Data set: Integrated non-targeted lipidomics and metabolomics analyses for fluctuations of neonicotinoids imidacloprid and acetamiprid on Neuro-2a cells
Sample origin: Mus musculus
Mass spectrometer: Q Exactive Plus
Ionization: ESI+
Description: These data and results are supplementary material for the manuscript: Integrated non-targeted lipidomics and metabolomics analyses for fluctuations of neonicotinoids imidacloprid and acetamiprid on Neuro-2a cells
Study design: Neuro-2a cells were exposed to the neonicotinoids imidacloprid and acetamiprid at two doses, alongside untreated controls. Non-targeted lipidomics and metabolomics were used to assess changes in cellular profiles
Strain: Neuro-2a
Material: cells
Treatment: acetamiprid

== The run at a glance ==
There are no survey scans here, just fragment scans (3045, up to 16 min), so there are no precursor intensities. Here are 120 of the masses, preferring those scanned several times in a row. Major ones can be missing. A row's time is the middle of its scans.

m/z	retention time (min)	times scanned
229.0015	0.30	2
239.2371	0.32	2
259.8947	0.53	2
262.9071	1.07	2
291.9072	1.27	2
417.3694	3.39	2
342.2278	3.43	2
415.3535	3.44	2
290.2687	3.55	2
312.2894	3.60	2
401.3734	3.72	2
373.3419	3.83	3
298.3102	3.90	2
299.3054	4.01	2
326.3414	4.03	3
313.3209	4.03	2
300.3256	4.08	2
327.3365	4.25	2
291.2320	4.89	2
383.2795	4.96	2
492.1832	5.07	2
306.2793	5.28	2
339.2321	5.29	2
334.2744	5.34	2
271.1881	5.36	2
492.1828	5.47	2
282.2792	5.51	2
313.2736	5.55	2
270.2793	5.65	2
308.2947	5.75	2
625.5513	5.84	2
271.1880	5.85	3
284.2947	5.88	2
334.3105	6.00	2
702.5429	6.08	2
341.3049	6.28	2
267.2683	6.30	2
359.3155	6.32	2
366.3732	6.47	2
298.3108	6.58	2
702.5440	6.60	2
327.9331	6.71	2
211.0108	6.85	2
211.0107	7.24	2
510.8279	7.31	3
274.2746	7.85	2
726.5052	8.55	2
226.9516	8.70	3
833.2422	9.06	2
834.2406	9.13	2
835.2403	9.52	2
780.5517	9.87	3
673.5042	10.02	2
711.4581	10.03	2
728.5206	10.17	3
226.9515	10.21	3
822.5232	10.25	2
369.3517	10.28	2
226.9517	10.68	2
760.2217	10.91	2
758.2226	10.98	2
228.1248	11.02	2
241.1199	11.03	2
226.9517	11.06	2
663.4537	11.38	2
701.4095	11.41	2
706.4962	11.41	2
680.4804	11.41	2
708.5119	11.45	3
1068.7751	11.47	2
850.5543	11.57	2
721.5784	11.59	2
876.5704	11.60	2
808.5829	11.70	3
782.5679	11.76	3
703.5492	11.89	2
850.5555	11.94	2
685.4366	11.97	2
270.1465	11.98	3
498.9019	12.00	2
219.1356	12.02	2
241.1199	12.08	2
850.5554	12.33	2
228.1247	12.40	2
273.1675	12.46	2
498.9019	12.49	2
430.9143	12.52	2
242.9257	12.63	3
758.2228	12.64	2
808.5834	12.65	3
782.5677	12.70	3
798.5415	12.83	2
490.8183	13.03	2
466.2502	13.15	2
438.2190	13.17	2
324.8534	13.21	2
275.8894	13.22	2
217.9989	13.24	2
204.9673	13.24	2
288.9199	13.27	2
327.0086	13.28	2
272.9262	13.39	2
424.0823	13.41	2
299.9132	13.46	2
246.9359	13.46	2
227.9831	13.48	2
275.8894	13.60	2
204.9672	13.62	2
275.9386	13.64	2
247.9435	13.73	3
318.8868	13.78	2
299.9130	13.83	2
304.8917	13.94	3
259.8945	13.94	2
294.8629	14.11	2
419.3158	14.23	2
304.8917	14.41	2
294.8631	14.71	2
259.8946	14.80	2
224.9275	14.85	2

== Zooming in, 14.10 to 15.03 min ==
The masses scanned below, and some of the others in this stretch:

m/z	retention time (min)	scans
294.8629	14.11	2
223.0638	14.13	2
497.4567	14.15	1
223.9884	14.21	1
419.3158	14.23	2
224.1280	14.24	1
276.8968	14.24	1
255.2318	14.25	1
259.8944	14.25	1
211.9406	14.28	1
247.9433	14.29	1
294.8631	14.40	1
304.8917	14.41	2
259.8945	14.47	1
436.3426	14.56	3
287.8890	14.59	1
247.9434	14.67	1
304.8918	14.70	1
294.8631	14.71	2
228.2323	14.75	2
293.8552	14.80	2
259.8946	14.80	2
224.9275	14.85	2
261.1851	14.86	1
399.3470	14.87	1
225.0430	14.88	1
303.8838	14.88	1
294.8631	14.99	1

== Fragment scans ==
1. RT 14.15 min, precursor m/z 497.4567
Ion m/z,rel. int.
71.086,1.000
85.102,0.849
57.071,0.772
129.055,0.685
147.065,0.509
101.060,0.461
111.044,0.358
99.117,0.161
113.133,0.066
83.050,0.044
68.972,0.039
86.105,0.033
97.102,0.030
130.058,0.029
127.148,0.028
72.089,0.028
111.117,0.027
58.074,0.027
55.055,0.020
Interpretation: Best ion formula, uncertain: C31H61O4+. The call may need more than this one scan.

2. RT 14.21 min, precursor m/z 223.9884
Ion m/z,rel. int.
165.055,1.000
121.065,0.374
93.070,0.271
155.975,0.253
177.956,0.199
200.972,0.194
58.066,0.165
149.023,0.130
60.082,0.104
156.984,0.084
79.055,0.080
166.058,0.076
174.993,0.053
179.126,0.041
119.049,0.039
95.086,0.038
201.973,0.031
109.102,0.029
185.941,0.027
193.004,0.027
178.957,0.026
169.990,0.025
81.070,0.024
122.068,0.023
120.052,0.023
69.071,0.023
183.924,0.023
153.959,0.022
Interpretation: Unknown.

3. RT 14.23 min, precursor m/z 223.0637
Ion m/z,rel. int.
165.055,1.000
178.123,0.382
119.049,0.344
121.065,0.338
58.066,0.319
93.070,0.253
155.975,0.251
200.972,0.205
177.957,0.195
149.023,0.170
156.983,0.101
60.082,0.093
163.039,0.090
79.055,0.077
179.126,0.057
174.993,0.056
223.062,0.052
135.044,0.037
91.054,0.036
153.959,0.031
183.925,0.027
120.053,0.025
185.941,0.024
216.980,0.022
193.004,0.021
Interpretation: Low-mass fragments fit 121.065 C8H9O+, 93.070 C7H9+, 79.055 C6H7+, 58.066 C3H8N+.

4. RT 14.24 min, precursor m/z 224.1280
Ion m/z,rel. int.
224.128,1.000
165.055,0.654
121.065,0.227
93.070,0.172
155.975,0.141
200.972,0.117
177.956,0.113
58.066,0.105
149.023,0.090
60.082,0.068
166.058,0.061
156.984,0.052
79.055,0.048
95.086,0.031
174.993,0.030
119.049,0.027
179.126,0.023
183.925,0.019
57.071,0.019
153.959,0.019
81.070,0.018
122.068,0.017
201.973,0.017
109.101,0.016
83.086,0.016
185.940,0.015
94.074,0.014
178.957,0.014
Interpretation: Fragment formulas: 165.055 C9H9O3+, 121.065 C8H9O+, 93.070 C7H9+, 79.055 C6H7+, 60.082 C3H10N+, 58.066 C3H8N+. Best ion formula, uncertain: C12H18NO3+.

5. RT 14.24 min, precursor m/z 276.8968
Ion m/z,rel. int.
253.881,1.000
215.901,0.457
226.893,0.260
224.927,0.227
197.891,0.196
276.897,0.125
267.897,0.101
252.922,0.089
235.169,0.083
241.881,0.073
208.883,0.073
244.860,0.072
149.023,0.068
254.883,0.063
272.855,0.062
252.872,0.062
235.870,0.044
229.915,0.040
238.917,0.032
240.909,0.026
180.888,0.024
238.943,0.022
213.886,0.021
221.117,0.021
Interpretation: Likely inorganic or metal-containing ion.

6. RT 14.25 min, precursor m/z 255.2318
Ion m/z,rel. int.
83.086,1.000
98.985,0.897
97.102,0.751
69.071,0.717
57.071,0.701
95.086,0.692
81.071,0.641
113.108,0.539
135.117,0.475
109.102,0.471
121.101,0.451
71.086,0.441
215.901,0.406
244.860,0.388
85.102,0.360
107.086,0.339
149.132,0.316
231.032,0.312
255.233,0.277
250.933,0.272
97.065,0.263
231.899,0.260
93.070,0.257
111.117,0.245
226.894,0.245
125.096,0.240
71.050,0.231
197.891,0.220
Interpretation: Fragments: 97.102 C7H13+, 83.086 C6H11+. Composition C16H31O2+; not identified further. May be an in-source fragment.

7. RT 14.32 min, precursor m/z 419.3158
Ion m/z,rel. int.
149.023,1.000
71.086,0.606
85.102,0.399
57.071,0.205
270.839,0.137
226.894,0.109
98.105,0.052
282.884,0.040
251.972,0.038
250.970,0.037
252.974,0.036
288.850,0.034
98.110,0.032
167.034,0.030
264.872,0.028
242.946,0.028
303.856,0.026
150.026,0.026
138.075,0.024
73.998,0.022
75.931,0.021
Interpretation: Assigned ions: 149.023 C8H5O3+, 85.102 C6H13+, 71.086 C5H11+. Ion C26H43O4+, likely [M+H]+ of C26H42O4; structure open. Class: Benzene and substituted derivatives.

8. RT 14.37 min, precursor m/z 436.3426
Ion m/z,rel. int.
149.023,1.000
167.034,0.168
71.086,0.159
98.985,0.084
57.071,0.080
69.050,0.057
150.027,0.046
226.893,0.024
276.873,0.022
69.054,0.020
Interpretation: Fragment formulas: 167.034 C8H7O4+, 149.023 C8H5O3+, 71.086 C5H11+, 57.071 C4H9+. Ion C26H46NO4+, likely [M+NH4]+ of C26H42O4; structure open.
Structure candidates for C26H42O4 [M+NH4]+, most likely first:
Dinonyl phthalate, CCCCCCCCCOC(=O)c1ccccc1C(=O)OCCCCCCCCC (0.11)
Octyl decyl phthalate, CCCCCCCCCCOC(=O)c1ccccc1C(=O)OCCCCCCCC (0.05)
1-O-heptyl 2-O-undecyl benzene-1,2-dicarboxylate, CCCCCCCCCCCOC(=O)c1ccccc1C(=O)OCCCCCCC (0.04)
bis(2-ethylheptyl) benzene-1,2-dicarboxylate, CCCCCC(CC)COC(=O)c1ccccc1C(=O)OCC(CC)CCCCC (0.03)
something else (0.77)

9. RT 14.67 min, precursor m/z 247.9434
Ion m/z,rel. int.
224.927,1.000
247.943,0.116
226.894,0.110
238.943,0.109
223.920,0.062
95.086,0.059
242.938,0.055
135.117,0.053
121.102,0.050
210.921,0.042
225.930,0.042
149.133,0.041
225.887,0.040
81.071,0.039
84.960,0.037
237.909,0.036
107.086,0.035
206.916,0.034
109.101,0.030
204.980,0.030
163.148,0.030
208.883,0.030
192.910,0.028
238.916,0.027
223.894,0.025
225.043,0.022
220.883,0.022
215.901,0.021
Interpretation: Likely inorganic or metal-containing ion.

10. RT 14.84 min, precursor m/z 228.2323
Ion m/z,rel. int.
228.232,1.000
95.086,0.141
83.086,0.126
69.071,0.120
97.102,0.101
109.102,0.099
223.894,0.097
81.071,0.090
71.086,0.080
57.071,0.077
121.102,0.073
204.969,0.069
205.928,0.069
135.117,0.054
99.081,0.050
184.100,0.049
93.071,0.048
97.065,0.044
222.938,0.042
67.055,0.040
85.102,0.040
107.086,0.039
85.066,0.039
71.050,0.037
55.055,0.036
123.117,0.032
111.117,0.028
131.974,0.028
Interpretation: Assigned ions: 97.102 C7H13+, 95.086 C7H11+, 83.086 C6H11+, 69.071 C5H9+. Ion C14H30NO+, likely [M+NH4]+ of C14H26O; structure open.
Structure candidates, most likely first:
Tetradecanamide, CCCCCCCCCCCCCC(N)=O as [M+H]+ (0.15)
2-methylidenetridecanal, C=C(C=O)CCCCCCCCCCC as [M+NH4]+ (0.04)
something else (0.81)

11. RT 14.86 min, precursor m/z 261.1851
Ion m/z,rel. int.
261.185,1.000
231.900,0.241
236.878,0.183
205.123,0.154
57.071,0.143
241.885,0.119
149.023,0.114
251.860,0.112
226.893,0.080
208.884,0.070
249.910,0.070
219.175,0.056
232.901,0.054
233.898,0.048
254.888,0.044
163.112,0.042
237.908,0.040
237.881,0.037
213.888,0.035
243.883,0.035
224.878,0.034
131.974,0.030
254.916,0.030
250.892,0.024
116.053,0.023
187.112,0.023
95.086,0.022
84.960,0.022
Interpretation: Best ion formula, uncertain: C17H25O2+. The call may need more than this one scan.

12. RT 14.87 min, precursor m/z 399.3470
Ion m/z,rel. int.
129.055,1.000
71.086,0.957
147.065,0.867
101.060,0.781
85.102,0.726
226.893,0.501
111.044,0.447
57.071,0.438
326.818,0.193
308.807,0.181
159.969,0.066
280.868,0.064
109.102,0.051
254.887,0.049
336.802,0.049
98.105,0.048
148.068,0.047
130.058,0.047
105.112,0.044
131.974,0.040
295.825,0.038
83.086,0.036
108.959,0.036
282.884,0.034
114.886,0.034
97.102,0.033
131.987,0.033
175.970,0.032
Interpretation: Fragment formulas: 147.065 C6H11O4+, 129.055 C6H9O3+, 101.060 C5H9O2+, 71.086 C5H11+. Ion C24H47O4+, likely [M+H]+ of C24H46O4; structure open. Class: Fatty Acyls.
Structure candidates for C24H46O4 [M+H]+, most likely first:
bis(7-methyloctyl) hexanedioate, CC(C)CCCCCCOC(=O)CCCCC(=O)OCCCCCCC(C)C (0.16)
dinonyl hexanedioate, CCCCCCCCCOC(=O)CCCCC(=O)OCCCCCCCCC (0.03)
something else (0.81)

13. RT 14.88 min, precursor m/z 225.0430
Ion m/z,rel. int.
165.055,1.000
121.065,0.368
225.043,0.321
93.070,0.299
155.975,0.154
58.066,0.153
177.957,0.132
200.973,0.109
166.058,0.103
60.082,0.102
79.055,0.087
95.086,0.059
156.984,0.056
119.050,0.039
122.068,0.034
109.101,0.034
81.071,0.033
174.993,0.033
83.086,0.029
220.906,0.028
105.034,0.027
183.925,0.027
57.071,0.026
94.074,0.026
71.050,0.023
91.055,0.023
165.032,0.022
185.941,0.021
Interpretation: Low-mass fragments fit 121.065 C8H9O+, 93.070 C7H9+, 79.055 C6H7+.

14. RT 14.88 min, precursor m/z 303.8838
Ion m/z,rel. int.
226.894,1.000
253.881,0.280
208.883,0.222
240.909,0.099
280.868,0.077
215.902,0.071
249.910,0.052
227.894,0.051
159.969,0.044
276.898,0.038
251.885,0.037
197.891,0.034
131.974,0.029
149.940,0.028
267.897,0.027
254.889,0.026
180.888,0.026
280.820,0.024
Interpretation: Likely inorganic or metal-containing ion.

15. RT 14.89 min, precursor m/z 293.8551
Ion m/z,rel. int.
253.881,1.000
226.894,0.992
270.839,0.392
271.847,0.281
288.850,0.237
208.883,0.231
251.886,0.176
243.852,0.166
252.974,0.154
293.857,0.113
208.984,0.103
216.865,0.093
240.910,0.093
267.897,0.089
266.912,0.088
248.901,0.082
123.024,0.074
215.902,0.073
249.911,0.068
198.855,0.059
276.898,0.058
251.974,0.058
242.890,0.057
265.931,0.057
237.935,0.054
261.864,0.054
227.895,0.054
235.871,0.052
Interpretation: Likely inorganic or metal-containing ion.

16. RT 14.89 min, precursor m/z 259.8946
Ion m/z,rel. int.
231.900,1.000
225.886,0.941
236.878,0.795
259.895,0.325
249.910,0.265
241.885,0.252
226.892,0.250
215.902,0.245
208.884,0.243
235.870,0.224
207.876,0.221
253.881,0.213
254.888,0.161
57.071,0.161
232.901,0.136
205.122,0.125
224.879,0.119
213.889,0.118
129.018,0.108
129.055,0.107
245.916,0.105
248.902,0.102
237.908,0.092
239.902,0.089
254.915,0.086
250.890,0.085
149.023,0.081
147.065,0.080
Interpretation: Likely inorganic or metal-containing ion.

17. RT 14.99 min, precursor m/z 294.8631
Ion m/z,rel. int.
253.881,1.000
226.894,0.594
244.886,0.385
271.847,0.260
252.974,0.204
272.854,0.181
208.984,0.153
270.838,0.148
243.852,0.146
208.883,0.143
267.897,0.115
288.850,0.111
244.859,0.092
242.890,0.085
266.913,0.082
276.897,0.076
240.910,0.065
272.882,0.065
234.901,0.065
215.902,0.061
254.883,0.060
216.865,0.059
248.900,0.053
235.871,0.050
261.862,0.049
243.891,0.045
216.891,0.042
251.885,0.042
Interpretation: Likely inorganic or metal-containing ion.

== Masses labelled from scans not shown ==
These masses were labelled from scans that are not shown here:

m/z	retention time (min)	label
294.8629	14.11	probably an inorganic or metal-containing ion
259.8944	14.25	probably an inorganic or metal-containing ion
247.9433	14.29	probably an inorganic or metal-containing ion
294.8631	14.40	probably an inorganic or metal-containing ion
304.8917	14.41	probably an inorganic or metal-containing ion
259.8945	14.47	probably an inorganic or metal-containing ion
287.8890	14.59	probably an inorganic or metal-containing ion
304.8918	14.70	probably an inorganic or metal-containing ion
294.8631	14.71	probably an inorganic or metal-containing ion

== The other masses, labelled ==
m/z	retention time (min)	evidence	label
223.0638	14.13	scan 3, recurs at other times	unlabelled (perhaps background, or a peak's tail)
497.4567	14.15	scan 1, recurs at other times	tentatively C31H61O4+ (perhaps background, or a peak's tail)
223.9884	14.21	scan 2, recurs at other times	unlabelled (perhaps background, or a peak's tail)
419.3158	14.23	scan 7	probably C26H42O4 [M+H]+
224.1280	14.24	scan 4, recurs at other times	tentatively C12H18NO3+ (perhaps background, or a peak's tail)
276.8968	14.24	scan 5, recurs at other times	probably an inorganic or metal-containing ion (perhaps background, or a peak's tail)
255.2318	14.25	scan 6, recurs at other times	C16H31O2+ (perhaps background, or a peak's tail)
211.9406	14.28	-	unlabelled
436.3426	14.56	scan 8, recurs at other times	probably C26H42O4 [M+NH4]+ (perhaps background, or a peak's tail)
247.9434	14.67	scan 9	probably an inorganic or metal-containing ion
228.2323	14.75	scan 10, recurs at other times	probably C14H26O [M+NH4]+ (perhaps background, or a peak's tail)
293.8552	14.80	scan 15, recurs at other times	probably an inorganic or metal-containing ion (perhaps background, or a peak's tail)
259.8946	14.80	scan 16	probably an inorganic or metal-containing ion
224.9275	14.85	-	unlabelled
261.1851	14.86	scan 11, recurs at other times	tentatively C17H25O2+ (perhaps background, or a peak's tail)
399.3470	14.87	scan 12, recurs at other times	probably C24H46O4 [M+H]+ (perhaps background, or a peak's tail)
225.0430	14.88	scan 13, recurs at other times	unlabelled (perhaps background, or a peak's tail)
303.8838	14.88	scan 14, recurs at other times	probably an inorganic or metal-containing ion (perhaps background, or a peak's tail)
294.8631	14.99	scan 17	probably an inorganic or metal-containing ion